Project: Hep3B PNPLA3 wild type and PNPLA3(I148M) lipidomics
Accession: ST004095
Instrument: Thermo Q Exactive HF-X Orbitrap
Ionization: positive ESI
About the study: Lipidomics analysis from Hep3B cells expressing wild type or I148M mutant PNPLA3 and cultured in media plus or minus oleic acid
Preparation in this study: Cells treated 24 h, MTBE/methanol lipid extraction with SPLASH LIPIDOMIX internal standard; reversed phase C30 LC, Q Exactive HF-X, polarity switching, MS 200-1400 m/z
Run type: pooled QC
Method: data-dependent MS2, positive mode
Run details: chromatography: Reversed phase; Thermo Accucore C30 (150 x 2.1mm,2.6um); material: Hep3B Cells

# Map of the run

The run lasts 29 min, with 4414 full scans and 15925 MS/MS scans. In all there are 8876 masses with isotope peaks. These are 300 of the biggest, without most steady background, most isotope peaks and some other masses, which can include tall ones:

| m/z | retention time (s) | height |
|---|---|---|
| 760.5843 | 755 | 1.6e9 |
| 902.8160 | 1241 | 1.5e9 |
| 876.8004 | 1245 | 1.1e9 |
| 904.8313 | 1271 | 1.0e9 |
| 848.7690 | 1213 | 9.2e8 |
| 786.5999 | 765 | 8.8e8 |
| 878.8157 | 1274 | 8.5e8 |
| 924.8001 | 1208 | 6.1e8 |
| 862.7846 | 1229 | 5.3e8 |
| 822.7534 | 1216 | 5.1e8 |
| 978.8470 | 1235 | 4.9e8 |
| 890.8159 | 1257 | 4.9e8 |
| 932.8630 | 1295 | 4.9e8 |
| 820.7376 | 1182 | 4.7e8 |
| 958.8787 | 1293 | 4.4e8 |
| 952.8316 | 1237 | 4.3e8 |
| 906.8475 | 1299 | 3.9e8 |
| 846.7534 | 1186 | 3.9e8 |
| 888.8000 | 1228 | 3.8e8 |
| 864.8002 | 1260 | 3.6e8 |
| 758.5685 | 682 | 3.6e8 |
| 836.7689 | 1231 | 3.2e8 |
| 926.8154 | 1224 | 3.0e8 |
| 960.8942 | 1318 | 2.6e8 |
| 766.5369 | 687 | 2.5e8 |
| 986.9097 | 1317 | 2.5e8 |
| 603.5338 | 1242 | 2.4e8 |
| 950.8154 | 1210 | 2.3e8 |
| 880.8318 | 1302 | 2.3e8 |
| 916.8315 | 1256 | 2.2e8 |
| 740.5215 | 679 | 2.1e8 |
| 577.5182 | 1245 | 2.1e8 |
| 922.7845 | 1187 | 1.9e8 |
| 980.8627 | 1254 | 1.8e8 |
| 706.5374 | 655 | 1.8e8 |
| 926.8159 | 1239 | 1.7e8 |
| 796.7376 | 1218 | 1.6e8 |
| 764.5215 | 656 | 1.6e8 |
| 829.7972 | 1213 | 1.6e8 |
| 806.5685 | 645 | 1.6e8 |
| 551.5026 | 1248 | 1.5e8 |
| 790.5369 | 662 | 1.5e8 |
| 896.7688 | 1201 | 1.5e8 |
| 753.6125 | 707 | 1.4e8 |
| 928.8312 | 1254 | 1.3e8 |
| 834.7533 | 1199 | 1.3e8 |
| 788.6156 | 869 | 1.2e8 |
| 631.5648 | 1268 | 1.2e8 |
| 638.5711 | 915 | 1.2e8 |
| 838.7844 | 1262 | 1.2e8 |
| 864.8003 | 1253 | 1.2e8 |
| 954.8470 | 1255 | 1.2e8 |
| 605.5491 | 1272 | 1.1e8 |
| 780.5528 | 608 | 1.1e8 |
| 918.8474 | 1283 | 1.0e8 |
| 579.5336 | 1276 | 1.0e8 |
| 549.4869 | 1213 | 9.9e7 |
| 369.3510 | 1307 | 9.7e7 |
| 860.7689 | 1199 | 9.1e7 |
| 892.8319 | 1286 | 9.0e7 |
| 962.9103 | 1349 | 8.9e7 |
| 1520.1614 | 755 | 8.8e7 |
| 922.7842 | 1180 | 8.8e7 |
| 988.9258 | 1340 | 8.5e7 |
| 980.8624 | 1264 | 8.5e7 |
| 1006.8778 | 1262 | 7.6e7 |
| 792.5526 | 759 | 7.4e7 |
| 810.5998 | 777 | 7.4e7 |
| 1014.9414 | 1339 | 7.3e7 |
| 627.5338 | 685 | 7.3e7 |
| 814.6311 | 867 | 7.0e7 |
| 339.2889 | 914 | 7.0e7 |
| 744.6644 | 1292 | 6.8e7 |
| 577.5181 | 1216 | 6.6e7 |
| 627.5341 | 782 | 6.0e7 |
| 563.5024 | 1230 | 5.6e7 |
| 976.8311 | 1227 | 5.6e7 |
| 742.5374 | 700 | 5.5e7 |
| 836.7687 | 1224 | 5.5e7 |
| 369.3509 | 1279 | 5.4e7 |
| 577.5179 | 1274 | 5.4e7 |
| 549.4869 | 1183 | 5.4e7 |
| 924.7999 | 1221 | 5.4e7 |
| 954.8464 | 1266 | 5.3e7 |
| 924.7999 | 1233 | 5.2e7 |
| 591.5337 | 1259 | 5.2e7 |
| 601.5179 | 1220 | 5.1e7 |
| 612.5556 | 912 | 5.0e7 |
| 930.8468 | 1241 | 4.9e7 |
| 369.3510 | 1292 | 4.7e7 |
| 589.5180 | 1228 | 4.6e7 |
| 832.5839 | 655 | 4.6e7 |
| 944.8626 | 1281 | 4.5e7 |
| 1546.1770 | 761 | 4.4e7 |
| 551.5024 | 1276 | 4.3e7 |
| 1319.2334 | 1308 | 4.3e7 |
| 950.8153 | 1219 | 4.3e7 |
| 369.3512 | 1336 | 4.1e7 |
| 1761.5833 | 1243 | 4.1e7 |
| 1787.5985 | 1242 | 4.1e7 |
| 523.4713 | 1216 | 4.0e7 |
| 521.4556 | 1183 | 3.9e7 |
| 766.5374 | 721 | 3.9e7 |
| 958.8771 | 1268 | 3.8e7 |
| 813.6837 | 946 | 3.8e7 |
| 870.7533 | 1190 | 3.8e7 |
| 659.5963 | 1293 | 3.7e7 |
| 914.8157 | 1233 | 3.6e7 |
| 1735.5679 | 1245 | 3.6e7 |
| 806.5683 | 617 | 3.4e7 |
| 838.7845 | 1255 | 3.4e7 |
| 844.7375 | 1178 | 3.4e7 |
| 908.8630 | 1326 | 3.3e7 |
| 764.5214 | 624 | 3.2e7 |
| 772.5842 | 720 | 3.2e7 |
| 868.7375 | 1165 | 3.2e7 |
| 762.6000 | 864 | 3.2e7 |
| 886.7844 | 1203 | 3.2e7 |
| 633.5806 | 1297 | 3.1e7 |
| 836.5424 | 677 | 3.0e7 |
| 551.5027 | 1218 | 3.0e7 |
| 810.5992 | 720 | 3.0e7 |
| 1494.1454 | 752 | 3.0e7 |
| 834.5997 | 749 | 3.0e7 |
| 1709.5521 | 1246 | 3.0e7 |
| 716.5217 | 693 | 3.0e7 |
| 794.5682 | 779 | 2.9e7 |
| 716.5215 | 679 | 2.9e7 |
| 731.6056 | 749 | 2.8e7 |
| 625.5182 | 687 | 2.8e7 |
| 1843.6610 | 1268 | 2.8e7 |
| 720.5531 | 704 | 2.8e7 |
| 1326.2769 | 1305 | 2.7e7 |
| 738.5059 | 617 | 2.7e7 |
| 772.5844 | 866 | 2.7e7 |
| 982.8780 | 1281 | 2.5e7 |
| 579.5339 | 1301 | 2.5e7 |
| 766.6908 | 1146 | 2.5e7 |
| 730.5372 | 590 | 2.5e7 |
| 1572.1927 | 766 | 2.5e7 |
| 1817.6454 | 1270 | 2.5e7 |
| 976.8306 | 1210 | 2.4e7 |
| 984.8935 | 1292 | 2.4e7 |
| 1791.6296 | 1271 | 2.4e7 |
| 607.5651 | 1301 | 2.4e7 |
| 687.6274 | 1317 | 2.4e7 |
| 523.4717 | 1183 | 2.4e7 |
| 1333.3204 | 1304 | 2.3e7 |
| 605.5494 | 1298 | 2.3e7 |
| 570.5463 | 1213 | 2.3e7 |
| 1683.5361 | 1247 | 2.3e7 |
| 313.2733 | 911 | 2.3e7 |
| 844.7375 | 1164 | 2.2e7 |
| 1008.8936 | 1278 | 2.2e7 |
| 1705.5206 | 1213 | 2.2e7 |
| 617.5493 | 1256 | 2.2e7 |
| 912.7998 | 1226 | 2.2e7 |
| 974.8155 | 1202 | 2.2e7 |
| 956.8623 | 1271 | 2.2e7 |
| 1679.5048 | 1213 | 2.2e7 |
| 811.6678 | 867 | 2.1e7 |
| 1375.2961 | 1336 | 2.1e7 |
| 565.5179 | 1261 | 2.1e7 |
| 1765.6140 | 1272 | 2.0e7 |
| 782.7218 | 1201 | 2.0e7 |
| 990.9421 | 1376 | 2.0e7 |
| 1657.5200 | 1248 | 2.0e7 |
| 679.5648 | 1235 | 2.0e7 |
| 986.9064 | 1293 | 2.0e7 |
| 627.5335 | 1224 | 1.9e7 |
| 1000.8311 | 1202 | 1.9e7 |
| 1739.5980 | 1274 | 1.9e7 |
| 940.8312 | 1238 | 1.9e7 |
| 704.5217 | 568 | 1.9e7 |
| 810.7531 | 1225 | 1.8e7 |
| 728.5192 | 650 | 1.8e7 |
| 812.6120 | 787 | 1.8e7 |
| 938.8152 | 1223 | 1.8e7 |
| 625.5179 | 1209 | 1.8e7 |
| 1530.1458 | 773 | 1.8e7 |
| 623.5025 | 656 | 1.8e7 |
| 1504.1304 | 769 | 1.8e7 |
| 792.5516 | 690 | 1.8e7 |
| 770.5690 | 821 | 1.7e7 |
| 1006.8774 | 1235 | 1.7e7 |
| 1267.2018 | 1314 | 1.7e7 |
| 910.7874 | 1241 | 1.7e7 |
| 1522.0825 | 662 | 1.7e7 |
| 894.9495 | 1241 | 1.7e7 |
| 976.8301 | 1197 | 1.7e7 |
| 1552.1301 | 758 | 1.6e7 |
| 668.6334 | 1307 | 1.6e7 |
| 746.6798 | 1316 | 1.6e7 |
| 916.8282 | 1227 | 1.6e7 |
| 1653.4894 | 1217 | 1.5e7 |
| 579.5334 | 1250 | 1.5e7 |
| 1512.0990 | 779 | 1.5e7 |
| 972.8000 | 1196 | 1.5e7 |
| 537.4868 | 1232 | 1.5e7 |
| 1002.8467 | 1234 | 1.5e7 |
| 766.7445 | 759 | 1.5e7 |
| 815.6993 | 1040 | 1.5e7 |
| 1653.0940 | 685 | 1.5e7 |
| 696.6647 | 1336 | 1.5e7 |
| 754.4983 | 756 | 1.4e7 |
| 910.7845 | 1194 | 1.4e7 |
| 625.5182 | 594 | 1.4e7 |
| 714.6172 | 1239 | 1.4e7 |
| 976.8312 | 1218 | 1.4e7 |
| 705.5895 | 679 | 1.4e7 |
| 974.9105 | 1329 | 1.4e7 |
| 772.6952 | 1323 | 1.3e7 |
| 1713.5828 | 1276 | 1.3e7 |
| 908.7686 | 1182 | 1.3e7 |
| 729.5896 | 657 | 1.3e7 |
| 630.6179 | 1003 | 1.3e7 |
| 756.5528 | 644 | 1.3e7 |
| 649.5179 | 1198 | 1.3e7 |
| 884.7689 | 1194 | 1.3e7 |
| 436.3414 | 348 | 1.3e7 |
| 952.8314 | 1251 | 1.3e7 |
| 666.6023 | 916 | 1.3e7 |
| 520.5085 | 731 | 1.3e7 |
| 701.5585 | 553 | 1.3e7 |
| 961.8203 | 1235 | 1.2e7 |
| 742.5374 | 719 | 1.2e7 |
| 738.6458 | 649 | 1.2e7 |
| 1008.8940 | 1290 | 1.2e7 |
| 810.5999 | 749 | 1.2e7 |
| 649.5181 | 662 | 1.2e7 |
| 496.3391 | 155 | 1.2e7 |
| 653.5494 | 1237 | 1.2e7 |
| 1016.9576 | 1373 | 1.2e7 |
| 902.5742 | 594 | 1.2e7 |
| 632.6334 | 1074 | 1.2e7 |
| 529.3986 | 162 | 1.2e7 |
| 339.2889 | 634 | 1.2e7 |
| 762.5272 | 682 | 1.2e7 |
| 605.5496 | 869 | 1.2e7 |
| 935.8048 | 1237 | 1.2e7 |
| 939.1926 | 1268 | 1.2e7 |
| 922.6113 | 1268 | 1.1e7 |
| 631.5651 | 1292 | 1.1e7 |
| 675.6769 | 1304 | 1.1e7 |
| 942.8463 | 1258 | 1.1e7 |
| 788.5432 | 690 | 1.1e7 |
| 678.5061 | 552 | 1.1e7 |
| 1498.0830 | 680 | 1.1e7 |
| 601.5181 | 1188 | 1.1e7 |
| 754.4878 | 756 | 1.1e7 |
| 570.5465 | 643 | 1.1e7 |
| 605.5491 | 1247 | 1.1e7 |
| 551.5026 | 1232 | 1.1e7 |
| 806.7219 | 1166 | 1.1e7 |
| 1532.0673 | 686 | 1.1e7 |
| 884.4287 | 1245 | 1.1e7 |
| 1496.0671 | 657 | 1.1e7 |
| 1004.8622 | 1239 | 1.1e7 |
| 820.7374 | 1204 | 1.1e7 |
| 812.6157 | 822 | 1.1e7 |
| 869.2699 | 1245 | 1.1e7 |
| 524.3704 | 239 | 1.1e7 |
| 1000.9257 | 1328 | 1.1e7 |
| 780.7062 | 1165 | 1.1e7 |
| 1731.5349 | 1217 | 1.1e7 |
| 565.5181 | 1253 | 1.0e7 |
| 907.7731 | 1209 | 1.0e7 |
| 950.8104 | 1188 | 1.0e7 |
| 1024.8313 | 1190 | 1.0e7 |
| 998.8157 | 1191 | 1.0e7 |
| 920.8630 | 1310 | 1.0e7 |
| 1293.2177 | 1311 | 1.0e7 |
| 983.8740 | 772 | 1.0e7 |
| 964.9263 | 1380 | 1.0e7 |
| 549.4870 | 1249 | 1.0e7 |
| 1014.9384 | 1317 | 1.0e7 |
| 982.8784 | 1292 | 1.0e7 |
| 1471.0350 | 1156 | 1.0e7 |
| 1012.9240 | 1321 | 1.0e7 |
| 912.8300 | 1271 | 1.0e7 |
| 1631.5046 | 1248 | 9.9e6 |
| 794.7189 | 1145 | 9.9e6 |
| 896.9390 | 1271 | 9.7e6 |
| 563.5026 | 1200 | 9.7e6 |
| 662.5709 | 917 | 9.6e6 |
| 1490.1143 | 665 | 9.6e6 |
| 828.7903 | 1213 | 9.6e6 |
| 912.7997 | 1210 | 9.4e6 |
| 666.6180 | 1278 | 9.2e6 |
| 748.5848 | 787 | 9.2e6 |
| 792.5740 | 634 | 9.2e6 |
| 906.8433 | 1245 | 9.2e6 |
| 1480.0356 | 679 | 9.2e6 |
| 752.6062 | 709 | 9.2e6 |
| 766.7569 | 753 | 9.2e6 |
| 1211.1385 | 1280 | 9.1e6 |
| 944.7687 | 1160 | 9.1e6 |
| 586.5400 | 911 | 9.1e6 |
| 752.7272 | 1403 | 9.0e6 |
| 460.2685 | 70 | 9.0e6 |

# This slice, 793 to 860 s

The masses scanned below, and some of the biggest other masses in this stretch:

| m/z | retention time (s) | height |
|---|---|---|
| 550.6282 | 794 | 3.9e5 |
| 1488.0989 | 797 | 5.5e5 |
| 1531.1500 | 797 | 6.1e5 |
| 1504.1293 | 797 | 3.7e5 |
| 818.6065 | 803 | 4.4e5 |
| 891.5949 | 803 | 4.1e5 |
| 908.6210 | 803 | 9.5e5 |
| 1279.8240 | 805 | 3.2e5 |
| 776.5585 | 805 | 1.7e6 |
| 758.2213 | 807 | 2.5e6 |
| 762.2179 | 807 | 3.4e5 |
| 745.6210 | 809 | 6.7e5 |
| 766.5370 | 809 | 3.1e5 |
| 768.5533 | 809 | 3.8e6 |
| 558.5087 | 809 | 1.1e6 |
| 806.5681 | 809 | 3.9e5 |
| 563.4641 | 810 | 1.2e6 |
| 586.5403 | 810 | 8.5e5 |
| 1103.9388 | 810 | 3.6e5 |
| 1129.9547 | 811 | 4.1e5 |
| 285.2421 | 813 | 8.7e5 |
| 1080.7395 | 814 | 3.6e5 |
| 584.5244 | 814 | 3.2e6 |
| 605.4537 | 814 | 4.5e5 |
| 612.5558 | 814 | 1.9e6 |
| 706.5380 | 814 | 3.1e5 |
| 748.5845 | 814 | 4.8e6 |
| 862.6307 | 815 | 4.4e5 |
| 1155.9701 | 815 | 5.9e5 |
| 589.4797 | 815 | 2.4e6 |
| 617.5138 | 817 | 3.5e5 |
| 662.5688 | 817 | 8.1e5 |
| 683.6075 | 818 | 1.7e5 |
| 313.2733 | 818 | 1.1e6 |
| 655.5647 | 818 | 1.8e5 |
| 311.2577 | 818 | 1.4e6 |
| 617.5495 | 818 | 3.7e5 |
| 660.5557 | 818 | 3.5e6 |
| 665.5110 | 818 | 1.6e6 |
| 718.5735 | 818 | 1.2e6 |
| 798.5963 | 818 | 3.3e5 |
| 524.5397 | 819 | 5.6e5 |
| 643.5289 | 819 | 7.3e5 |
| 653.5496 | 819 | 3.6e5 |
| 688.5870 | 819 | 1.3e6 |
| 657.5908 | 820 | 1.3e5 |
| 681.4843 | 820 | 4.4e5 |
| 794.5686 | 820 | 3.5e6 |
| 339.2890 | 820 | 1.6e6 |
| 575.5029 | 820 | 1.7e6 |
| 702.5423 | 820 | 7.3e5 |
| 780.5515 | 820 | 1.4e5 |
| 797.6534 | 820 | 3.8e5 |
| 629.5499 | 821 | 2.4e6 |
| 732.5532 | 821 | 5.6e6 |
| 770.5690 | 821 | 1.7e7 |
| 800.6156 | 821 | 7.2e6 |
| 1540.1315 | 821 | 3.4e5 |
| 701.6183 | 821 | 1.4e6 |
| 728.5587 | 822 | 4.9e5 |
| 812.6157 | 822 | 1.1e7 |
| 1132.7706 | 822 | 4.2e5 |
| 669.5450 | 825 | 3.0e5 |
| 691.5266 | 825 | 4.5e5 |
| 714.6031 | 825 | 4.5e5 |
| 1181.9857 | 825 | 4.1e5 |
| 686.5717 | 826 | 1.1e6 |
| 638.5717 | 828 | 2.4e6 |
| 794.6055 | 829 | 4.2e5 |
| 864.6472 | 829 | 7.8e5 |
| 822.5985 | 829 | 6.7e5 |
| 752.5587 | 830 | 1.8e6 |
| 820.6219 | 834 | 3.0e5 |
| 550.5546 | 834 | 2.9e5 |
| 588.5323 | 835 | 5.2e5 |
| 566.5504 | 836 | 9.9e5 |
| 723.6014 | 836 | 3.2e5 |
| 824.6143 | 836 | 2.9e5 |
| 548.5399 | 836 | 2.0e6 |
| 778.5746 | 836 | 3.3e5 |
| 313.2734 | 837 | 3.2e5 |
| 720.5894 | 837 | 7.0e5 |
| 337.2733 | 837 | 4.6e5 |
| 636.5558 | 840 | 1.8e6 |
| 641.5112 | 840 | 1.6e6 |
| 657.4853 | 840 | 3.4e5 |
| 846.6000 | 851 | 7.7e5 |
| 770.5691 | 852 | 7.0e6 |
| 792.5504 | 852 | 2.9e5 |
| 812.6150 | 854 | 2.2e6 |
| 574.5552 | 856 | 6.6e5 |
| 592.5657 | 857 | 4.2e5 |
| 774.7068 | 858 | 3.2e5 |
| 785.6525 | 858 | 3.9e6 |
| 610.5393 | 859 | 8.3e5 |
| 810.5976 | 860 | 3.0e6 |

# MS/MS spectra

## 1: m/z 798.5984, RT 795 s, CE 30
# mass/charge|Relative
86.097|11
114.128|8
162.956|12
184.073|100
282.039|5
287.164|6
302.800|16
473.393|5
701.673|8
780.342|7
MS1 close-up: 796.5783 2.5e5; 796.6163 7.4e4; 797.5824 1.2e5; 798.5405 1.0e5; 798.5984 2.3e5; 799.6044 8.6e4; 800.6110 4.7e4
Ion formula C45H85NO8P+; adduct and structure open.
Annotated peaks: 86.097 C5H12N+; 114.128 C7H16N+; 184.073 C5H15NO4P+; 287.164 C18H23O3+

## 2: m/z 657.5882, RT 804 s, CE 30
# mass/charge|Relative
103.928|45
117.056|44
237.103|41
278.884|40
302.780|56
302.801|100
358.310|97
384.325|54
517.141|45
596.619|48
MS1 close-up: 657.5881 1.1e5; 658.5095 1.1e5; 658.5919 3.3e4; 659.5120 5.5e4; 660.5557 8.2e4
Likely inorganic or metal-containing ion.

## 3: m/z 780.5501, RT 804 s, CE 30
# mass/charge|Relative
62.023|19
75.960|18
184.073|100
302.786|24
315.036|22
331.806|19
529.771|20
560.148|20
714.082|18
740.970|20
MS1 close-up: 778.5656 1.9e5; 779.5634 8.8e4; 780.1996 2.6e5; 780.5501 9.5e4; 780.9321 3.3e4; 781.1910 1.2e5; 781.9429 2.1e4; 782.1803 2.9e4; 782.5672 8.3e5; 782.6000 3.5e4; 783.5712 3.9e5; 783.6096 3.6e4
Tentative composition C42H80NNaO8P+. Another ion of the same compound would help confirm this. Much of the strong signal is not assigned to this ion. The spectrum may be mixed.

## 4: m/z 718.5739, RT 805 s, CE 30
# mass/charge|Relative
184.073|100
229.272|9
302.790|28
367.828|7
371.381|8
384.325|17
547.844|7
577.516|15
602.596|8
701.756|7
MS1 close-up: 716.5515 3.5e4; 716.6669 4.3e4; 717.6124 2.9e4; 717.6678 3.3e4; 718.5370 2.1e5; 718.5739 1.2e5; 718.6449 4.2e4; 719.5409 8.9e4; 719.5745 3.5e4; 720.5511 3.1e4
Lipid PC O-32:1 (C40H80NO7P, [M+H]+); chains and positions are not fixed.
Annotated peaks: 184.073 C5H15NO4P+

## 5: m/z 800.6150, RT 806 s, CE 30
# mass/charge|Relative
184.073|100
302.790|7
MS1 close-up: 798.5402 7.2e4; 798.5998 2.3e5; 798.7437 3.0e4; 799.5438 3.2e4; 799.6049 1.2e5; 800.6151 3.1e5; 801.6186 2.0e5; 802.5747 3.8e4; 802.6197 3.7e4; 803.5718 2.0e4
Ion formula C45H87NO8P+; adduct and structure open.
Annotated peaks: 184.073 C5H15NO4P+

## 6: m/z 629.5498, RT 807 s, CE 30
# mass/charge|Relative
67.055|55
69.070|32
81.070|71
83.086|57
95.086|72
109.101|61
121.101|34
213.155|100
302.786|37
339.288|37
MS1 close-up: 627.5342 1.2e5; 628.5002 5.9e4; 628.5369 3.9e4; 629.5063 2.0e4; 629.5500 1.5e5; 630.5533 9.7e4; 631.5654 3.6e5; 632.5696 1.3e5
Tentative composition C41H73O4+.
Annotated peaks: 67.055 C5H7+; 69.070 C5H9+; 81.070 C6H9+; 83.086 C6H11+; 95.086 C7H11+; 109.101 C8H13+; 121.101 C9H13+

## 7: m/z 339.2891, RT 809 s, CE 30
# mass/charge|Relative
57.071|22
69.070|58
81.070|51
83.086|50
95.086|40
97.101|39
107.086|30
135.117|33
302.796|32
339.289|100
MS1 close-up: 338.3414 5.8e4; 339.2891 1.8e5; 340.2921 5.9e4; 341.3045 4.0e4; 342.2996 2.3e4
Likely formula C21H40O4 ([M+H-H2O]+, ion C21H39O3+).
Annotated peaks: 57.071 C4H9+; 69.070 C5H9+; 81.070 C6H9+; 83.086 C6H11+; 95.086 C7H11+; 97.101 C7H13+; 107.086 C8H11+; 135.117 C10H15+; 339.289 C21H39O3+ precursor

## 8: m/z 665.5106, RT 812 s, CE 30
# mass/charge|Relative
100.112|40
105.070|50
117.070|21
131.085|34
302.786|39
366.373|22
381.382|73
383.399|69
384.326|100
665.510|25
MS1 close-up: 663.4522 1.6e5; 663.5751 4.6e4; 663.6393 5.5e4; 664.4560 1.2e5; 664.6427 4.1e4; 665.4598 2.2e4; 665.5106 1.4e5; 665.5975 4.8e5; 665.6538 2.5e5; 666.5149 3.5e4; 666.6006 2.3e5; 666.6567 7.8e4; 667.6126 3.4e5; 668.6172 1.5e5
No annotation. The spectrum may be mixed.

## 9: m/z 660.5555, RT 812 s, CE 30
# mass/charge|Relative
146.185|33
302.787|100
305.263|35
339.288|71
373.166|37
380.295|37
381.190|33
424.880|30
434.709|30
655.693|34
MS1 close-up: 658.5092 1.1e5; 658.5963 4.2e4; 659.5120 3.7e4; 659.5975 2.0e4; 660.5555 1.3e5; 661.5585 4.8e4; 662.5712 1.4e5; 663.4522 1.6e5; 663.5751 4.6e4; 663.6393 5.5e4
Ion formula C41H74NO5+; adduct and structure open. This scan alone may not settle the call. Much of the strong signal is not assigned to this ion.

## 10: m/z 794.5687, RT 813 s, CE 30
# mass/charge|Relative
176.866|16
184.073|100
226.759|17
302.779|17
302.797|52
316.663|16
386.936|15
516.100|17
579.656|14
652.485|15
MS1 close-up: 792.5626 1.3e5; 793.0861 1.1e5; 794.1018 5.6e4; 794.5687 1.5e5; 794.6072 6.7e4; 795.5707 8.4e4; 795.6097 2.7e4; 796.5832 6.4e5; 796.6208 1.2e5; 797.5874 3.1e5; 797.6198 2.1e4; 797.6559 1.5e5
Tentative composition C45H81NO8P+. Much of the strong signal is not assigned to this ion.

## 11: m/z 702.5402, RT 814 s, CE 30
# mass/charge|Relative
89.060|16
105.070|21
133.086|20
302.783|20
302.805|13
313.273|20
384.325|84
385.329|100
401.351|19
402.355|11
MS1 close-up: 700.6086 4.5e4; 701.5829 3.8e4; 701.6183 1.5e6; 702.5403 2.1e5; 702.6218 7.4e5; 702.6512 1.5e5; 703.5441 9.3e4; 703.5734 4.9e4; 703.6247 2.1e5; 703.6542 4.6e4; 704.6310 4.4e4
Not annotated. The spectrum may be mixed.

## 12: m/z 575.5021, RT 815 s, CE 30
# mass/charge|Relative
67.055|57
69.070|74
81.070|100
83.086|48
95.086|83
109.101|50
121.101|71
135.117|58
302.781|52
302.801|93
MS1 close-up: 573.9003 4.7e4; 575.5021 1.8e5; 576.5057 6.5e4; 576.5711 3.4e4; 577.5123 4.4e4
Likely formula C37H68O5 ([M+H-H2O]+, ion C37H67O4+). This scan alone may not settle the call.
Annotated peaks: 67.055 C5H7+; 69.070 C5H9+; 81.070 C6H9+; 83.086 C6H11+; 95.086 C7H11+; 109.101 C8H13+; 121.101 C9H13+; 135.117 C10H15+

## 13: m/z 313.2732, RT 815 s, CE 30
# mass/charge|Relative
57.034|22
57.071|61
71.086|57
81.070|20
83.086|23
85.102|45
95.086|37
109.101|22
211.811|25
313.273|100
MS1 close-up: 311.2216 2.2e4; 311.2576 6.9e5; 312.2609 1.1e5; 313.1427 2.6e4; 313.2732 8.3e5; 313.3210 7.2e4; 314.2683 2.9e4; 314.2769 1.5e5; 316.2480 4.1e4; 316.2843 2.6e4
Ion formula C19H37O3+; adduct and structure open. Possibly formed in the source.
Annotated peaks: 57.034 C3H5O+; 57.071 C4H9+; 71.086 C5H11+; 81.070 C6H9+; 83.086 C6H11+; 85.102 C6H13+; 95.086 C7H11+; 109.101 C8H13+; 313.273 C19H37O3+ precursor

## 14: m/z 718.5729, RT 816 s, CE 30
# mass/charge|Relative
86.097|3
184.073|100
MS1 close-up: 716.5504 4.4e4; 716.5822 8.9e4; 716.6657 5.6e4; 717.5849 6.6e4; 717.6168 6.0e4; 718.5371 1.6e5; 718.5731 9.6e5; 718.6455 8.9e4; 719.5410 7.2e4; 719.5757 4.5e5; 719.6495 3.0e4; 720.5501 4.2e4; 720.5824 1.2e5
Lipid: PC O-32:1 (C40H80NO7P, [M+H]+).
Annotated peaks: 184.073 C5H15NO4P+

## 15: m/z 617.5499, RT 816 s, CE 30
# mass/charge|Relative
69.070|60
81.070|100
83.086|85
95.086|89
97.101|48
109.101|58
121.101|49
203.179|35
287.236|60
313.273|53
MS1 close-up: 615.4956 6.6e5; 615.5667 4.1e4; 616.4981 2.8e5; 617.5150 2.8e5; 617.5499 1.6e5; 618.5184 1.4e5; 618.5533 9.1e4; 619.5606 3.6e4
Tentative composition C40H73O4+. The spectrum may be mixed.
Annotated peaks: 69.070 C5H9+; 81.070 C6H9+; 83.086 C6H11+; 95.086 C7H11+; 97.101 C7H13+; 109.101 C8H13+; 121.101 C9H13+; 203.179 C15H23+

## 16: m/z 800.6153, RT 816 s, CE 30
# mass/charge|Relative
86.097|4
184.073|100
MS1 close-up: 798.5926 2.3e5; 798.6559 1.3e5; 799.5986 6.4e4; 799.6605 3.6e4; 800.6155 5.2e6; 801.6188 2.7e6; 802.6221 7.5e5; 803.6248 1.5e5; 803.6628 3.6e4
Likely formula C45H86NO8P ([M+H]+, ion C45H87NO8P+).
Annotated peaks: 86.097 C5H12N+; 184.073 C5H15NO4P+

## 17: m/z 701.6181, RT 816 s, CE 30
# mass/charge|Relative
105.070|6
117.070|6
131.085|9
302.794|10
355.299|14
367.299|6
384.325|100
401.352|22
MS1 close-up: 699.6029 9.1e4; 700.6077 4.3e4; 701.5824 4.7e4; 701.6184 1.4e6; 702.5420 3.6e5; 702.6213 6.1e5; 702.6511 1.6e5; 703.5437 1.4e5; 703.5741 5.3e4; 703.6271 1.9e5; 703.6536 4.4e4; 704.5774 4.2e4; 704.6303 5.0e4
Tentative composition C44H81N2O4+.
Annotated peaks: 105.070 C8H9+; 117.070 C9H9+; 131.085 C10H11+; 367.299 C26H39O+
Candidates for C44H80N2O4 [M+H]+, with the chance of each: CCCCCCC(O)CCCCCCCCCCC(=O)NCc1cccc(CNC(=O)CCCCCCCCCCC(O)CCCCCC)c1, p=0.49; none of these, p=0.51

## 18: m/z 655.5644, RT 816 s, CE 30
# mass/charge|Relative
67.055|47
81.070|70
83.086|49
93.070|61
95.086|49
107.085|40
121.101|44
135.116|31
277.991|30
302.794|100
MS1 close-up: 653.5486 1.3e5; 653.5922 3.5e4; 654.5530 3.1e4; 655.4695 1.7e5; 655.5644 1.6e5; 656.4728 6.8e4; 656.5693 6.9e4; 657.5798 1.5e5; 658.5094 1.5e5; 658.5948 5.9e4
No annotation. The spectrum may be mixed.

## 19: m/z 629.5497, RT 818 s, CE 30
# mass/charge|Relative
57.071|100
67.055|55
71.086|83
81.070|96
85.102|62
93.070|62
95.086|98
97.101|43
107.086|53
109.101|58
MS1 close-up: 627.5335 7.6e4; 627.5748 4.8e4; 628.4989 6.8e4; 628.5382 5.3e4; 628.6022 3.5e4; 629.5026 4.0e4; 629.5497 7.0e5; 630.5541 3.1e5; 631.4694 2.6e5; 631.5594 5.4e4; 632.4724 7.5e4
Tentative composition C41H73O4+.
Annotated peaks: 57.071 C4H9+; 67.055 C5H7+; 71.086 C5H11+; 81.070 C6H9+; 85.102 C6H13+; 93.070 C7H9+; 95.086 C7H11+; 97.101 C7H13+; 107.086 C8H11+; 109.101 C8H13+

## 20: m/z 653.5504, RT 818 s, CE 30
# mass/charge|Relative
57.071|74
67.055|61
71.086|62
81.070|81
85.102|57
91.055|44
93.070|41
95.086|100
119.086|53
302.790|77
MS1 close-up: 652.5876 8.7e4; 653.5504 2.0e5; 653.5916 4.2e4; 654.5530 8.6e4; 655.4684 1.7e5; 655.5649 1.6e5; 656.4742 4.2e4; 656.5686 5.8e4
Unassigned.

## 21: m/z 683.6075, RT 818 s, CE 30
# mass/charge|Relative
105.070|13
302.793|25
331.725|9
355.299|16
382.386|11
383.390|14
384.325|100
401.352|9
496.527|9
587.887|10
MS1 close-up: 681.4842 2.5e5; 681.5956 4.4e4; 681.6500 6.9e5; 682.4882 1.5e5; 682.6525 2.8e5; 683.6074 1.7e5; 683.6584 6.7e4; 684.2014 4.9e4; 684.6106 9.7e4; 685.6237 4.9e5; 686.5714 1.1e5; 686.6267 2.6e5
Formula candidates: C42H84O4P+ 0.08.

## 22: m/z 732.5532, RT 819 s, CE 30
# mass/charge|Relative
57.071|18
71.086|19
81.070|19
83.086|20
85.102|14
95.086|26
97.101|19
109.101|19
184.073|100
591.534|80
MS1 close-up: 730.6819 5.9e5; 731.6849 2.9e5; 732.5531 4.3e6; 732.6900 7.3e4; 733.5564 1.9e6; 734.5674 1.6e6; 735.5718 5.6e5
Ion formula C40H79NO8P+; adduct and structure open.
Annotated peaks: 57.071 C4H9+; 71.086 C5H11+; 81.070 C6H9+; 83.086 C6H11+; 85.102 C6H13+; 95.086 C7H11+; 97.101 C7H13+; 109.101 C8H13+; 184.073 C5H15NO4P+

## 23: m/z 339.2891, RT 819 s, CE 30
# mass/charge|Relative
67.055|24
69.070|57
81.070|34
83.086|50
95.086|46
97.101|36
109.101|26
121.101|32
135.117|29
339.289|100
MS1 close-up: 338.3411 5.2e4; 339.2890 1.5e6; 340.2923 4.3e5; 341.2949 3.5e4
Ion formula C21H39O3+; adduct and structure open.
Annotated peaks: 67.055 C5H7+; 69.070 C5H9+; 81.070 C6H9+; 83.086 C6H11+; 95.086 C7H11+; 97.101 C7H13+; 109.101 C8H13+; 121.101 C9H13+; 135.117 C10H15+; 339.289 C21H39O3+ precursor

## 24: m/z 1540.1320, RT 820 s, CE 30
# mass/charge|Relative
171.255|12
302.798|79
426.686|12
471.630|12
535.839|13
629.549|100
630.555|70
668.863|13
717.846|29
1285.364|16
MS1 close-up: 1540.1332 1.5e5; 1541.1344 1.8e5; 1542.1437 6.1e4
Tentative composition C86H161N2O16P2+. Another ion of the same compound would help confirm this. Much of the strong signal is not assigned to this ion.

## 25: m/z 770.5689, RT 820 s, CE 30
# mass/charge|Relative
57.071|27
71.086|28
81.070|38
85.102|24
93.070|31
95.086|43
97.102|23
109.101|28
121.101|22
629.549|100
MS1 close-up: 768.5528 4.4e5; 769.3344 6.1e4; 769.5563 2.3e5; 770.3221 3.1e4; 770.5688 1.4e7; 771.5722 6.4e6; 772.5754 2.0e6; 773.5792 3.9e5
Ion formula C43H81NO8P+; adduct and structure open.
Annotated peaks: 57.071 C4H9+; 71.086 C5H11+; 81.070 C6H9+; 85.102 C6H13+; 93.070 C7H9+; 95.086 C7H11+; 97.102 C7H13+; 109.101 C8H13+; 121.101 C9H13+

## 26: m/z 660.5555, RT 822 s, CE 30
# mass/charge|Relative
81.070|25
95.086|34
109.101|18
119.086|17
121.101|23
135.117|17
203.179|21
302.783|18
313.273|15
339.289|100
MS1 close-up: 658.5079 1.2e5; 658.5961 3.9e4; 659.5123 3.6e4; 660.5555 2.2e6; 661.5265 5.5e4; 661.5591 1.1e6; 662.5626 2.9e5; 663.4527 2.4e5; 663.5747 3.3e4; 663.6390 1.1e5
Ion formula C41H74NO5+; adduct and structure open.
Annotated peaks: 81.070 C6H9+; 95.086 C7H11+; 109.101 C8H13+; 119.086 C9H11+; 121.101 C9H13+; 135.117 C10H15+; 203.179 C15H23+

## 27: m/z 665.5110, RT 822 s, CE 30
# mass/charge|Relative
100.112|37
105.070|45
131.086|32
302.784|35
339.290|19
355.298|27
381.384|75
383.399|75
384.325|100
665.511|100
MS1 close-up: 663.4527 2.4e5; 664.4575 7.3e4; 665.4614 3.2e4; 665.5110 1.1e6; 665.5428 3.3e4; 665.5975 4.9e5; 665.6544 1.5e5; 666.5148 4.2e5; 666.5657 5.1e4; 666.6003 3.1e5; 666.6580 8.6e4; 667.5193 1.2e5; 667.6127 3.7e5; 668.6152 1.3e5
Appears at about the same time as scan 9, and together they fit one molecule, C41H70O5, as [M+NH4]+ there and [M+Na]+ here. The ion is then C41H70NaO5+.

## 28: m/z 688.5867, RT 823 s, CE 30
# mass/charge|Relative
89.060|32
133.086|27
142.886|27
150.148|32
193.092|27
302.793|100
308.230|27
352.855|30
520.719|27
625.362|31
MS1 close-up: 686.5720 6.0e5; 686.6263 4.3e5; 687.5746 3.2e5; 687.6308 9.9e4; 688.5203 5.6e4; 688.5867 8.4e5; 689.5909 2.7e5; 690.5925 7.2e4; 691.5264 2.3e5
Not annotated.

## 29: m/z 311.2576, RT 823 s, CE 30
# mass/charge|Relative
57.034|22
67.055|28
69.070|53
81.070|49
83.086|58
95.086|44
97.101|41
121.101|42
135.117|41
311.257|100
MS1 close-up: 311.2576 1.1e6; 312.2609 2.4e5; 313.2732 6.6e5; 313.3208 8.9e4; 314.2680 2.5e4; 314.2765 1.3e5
Ion formula C19H35O3+; adduct and structure open. Class: Glycerolipids.
Annotated peaks: 57.034 C3H5O+; 67.055 C5H7+; 69.070 C5H9+; 81.070 C6H9+; 83.086 C6H11+; 95.086 C7H11+; 97.101 C7H13+; 121.101 C9H13+; 135.117 C10H15+; 311.257 C19H35O3+ precursor

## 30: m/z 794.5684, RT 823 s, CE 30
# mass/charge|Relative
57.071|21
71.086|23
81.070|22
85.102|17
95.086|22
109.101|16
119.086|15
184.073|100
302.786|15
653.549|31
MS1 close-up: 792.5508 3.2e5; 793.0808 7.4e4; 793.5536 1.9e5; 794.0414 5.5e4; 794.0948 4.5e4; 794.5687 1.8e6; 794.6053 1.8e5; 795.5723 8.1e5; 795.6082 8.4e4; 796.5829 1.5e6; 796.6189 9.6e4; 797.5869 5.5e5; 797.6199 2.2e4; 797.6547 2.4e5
Ion formula C45H81NO8P+; adduct and structure open.
Annotated peaks: 57.071 C4H9+; 71.086 C5H11+; 81.070 C6H9+; 85.102 C6H13+; 95.086 C7H11+; 109.101 C8H13+; 119.086 C9H11+; 184.073 C5H15NO4P+

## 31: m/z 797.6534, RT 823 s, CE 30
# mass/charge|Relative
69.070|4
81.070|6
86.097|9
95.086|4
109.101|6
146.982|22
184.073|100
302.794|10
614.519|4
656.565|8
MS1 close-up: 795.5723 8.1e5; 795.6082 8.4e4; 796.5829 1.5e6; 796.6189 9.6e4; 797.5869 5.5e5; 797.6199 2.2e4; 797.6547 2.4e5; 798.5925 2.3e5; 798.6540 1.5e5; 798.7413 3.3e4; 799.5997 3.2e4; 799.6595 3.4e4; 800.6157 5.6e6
Not annotated. The spectrum may be mixed.

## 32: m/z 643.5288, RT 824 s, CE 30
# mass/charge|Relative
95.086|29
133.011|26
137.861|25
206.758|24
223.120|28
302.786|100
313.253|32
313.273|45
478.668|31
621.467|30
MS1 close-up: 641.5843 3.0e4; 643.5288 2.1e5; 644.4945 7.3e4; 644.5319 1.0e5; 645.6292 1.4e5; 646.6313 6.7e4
Tentative composition C41H71O5+. Much of the strong signal is not assigned to this ion.

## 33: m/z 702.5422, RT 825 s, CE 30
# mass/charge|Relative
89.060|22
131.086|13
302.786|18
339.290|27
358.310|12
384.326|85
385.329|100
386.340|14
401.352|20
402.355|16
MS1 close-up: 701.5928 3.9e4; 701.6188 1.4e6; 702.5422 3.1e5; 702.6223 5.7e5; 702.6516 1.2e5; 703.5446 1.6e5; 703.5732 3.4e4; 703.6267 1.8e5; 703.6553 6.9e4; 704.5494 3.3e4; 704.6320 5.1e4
Unknown. The spectrum may be mixed.

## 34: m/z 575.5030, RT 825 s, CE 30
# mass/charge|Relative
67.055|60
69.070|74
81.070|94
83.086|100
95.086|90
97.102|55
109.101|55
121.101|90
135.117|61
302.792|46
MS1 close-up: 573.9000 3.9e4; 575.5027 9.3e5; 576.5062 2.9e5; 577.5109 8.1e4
Ion formula C37H67O4+; adduct and structure open.
Annotated peaks: 67.055 C5H7+; 69.070 C5H9+; 81.070 C6H9+; 83.086 C6H11+; 95.086 C7H11+; 97.102 C7H13+; 109.101 C8H13+; 121.101 C9H13+; 135.117 C10H15+

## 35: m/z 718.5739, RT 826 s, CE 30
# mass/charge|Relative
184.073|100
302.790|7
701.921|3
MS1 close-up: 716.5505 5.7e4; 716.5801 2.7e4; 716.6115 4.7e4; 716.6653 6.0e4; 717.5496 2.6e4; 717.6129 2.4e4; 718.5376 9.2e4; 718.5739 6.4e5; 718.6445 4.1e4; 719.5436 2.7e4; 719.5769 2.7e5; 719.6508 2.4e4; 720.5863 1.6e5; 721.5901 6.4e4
ether phosphatidylcholine; PC O-32:1; C40H80NO7P; [M+H]+. Only the total of carbons and double bonds is known.
Annotated peaks: 184.073 C5H15NO4P+

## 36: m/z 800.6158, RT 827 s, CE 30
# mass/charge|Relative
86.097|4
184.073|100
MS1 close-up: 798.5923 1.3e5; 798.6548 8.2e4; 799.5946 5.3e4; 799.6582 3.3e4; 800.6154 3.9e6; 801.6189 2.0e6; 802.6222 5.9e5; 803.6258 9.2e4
Likely formula C45H86NO8P ([M+H]+, ion C45H87NO8P+).
Annotated peaks: 86.097 C5H12N+; 184.073 C5H15NO4P+

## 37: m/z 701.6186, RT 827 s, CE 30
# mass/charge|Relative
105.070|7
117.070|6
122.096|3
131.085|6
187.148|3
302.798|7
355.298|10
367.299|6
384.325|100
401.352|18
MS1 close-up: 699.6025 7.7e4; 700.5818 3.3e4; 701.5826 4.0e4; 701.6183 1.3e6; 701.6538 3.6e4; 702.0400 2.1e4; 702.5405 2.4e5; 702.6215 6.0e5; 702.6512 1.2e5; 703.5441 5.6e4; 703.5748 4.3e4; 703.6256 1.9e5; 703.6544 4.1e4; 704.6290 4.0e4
Tentative composition C44H81N2O4+.
Annotated peaks: 105.070 C8H9+; 117.070 C9H9+; 131.085 C10H11+; 401.352 C26H45N2O+
Candidates for C44H80N2O4 [M+H]+, with the chance of each: CCCCCCC(O)CCCCCCCCCCC(=O)NCc1cccc(CNC(=O)CCCCCCCCCCC(O)CCCCCC)c1, p=0.50; none of these, p=0.50

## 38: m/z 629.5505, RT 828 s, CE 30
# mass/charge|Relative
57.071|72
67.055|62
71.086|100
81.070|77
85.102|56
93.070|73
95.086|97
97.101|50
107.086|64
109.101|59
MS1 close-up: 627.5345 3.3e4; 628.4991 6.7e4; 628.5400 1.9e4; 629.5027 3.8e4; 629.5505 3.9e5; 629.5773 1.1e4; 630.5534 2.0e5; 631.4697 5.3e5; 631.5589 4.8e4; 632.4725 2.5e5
Tentative composition C41H73O4+.
Annotated peaks: 57.071 C4H9+; 67.055 C5H7+; 71.086 C5H11+; 81.070 C6H9+; 85.102 C6H13+; 93.070 C7H9+; 95.086 C7H11+; 97.101 C7H13+; 107.086 C8H11+; 109.101 C8H13+

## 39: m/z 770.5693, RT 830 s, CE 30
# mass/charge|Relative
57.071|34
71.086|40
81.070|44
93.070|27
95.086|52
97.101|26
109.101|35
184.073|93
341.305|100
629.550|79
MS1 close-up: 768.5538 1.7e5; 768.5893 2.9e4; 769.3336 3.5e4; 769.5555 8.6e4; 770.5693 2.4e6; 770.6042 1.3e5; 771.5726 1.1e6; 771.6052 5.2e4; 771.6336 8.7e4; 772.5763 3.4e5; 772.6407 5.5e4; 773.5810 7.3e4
Ion formula C43H81NO8P+; adduct and structure open.
Annotated peaks: 57.071 C4H9+; 71.086 C5H11+; 81.070 C6H9+; 93.070 C7H9+; 95.086 C7H11+; 97.101 C7H13+; 109.101 C8H13+; 184.073 C5H15NO4P+

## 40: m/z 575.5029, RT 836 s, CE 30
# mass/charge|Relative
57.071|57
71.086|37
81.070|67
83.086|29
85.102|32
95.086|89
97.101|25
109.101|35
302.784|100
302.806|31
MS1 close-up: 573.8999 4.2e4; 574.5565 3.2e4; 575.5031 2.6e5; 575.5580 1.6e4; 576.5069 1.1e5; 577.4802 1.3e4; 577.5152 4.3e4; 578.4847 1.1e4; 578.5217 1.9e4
Tentative composition C37H67O4+.
Annotated peaks: 57.071 C4H9+; 71.086 C5H11+; 81.070 C6H9+; 83.086 C6H11+; 85.102 C6H13+; 95.086 C7H11+; 97.101 C7H13+; 109.101 C8H13+

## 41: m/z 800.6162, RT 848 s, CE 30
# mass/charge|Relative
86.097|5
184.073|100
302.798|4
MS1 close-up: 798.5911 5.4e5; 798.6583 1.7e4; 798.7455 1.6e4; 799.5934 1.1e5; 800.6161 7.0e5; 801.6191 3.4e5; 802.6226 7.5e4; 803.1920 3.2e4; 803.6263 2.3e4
Ion formula C45H87NO8P+; adduct and structure open.
Annotated peaks: 86.097 C5H12N+; 184.073 C5H15NO4P+

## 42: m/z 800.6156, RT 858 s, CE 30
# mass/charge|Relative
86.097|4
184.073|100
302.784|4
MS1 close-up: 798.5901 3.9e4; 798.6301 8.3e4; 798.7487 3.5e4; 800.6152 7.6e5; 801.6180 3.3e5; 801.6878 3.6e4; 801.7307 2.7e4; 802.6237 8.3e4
Ion formula C45H87NO8P+; adduct and structure open.
Annotated peaks: 86.097 C5H12N+; 184.073 C5H15NO4P+

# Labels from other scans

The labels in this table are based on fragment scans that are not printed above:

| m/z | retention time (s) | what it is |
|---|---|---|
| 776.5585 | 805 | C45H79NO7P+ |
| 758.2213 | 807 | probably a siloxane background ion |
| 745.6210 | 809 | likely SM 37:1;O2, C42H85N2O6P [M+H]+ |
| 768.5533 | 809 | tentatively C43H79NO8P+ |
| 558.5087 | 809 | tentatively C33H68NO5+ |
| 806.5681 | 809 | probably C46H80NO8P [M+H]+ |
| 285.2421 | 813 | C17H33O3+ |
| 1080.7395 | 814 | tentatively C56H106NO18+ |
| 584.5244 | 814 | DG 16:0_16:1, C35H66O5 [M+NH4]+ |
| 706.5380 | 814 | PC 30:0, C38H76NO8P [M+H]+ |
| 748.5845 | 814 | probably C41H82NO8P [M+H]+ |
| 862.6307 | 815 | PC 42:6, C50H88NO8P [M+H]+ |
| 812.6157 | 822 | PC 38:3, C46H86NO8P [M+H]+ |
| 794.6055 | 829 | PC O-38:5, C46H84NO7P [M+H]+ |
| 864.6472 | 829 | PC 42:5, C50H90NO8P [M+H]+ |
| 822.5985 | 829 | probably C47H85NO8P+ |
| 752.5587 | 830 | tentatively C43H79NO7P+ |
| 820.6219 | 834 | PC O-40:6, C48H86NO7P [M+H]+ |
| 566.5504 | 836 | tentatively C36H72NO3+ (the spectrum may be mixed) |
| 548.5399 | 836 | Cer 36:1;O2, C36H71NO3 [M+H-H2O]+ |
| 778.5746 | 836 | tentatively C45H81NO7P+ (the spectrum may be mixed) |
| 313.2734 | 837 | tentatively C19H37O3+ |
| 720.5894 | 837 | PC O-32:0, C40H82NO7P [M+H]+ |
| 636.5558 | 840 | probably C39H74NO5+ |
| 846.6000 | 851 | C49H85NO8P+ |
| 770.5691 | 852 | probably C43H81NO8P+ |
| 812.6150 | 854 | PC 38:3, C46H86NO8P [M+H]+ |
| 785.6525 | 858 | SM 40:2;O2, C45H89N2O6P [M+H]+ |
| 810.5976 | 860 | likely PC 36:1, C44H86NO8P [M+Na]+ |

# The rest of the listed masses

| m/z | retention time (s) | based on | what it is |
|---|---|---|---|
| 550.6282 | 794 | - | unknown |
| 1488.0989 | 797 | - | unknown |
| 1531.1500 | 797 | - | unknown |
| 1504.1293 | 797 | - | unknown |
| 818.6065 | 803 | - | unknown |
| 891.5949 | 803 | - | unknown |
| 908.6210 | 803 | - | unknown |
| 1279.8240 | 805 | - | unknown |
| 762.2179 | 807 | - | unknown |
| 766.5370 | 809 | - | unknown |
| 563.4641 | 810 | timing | probably [M+Na]+ of the molecule that gives 558.5087 (tentatively C33H64O5) |
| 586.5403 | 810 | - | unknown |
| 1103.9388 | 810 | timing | probably [2M+Na]+ of the molecule that gives 558.5087 (tentatively C33H64O5) |
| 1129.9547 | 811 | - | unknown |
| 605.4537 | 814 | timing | probably [M+K]+ of the molecule that gives 584.5244 (DG 16:0_16:1) |
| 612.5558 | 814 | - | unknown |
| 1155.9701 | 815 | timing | probably [2M+Na]+ of the molecule that gives 584.5244 (DG 16:0_16:1) |
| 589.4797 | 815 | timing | probably [M+Na]+ of the molecule that gives 584.5244 (DG 16:0_16:1) |
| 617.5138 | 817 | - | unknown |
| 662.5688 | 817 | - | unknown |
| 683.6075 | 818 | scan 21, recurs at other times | unknown (perhaps background, or a peak's tail) |
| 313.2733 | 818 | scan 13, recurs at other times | C19H37O3+ (perhaps background, or a peak's tail) |
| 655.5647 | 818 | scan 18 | unknown |
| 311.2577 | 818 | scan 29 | C19H35O3+ |
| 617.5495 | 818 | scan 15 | tentatively C40H73O4+ (the spectrum may be mixed) |
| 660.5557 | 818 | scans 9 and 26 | probably C41H74NO5+ (the spectrum may be mixed), which with 665.5110 and 681.4843 fits [M+NH4]+ of C41H70O5 |
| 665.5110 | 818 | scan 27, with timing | probably [M+Na]+ of the molecule that gives 660.5557 (C41H70O5) |
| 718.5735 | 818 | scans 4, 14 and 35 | PC O-32:1, C40H80NO7P [M+H]+ |
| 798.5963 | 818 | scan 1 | C45H85NO8P+ |
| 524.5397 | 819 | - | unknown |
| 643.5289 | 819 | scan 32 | tentatively C41H71O5+ (the spectrum may be mixed) |
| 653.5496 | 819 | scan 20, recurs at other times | unknown (perhaps background, or a peak's tail) |
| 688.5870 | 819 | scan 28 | unknown |
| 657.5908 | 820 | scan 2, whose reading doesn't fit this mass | unknown |
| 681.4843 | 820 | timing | probably [M+K]+ of the molecule that gives 660.5557 (C41H70O5) |
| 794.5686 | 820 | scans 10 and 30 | tentatively C45H81NO8P+ (the spectrum may be mixed) |
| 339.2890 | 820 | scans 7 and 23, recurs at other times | probably C21H40O4 [M+H-H2O]+ (perhaps background, or a peak's tail) |
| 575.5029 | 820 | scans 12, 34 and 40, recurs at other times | probably C37H68O5 [M+H-H2O]+ (perhaps background, or a peak's tail) |
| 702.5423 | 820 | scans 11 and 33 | unknown |
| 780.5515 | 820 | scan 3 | tentatively C42H80NNaO8P+ (the spectrum may be mixed) |
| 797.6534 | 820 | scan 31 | unknown |
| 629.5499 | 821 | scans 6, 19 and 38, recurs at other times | tentatively C41H73O4+ (perhaps background, or a peak's tail) |
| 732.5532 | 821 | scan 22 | C40H79NO8P+ |
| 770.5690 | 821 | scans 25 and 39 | C43H81NO8P+ |
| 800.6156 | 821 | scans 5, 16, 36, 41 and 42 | probably C45H86NO8P [M+H]+ |
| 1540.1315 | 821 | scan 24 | tentatively C86H161N2O16P2+ (the spectrum may be mixed) |
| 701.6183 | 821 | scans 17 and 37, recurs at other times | tentatively C44H81N2O4+ (perhaps background, or a peak's tail) |
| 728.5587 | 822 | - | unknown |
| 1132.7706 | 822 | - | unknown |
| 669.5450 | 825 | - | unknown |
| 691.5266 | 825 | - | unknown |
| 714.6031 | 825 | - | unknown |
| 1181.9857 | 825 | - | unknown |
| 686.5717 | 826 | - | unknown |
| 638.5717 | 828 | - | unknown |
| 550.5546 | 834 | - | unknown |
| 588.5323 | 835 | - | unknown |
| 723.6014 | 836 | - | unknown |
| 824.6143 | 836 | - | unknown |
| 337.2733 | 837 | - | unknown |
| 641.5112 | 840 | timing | probably [M+Na]+ of the molecule that gives 636.5558 (C39H70O5) |
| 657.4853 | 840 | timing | probably [M+K]+ of the molecule that gives 636.5558 (C39H70O5) |
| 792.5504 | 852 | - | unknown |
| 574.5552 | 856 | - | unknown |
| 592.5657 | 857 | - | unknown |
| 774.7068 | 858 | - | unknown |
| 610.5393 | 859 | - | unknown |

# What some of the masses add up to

- At 809 s, 3 masses probably come from one molecule, C33H64O5: 558.5087 [M+NH4]+, 563.4641 [M+Na]+ and 1103.9388 [2M+Na]+.
- At 814 s, 4 masses probably come from one molecule, DG 16:0_16:1 (C35H66O5): 584.5244 [M+NH4]+, 589.4797 [M+Na]+, 605.4537 [M+K]+ and 1155.9701 [2M+Na]+.
- At 818 s, 3 masses probably come from one molecule, C41H70O5: 660.5557 [M+NH4]+, 665.5110 [M+Na]+ and 681.4843 [M+K]+.
- At 840 s, 3 masses probably come from one molecule, C39H70O5: 636.5558 [M+NH4]+, 641.5112 [M+Na]+ and 657.4853 [M+K]+.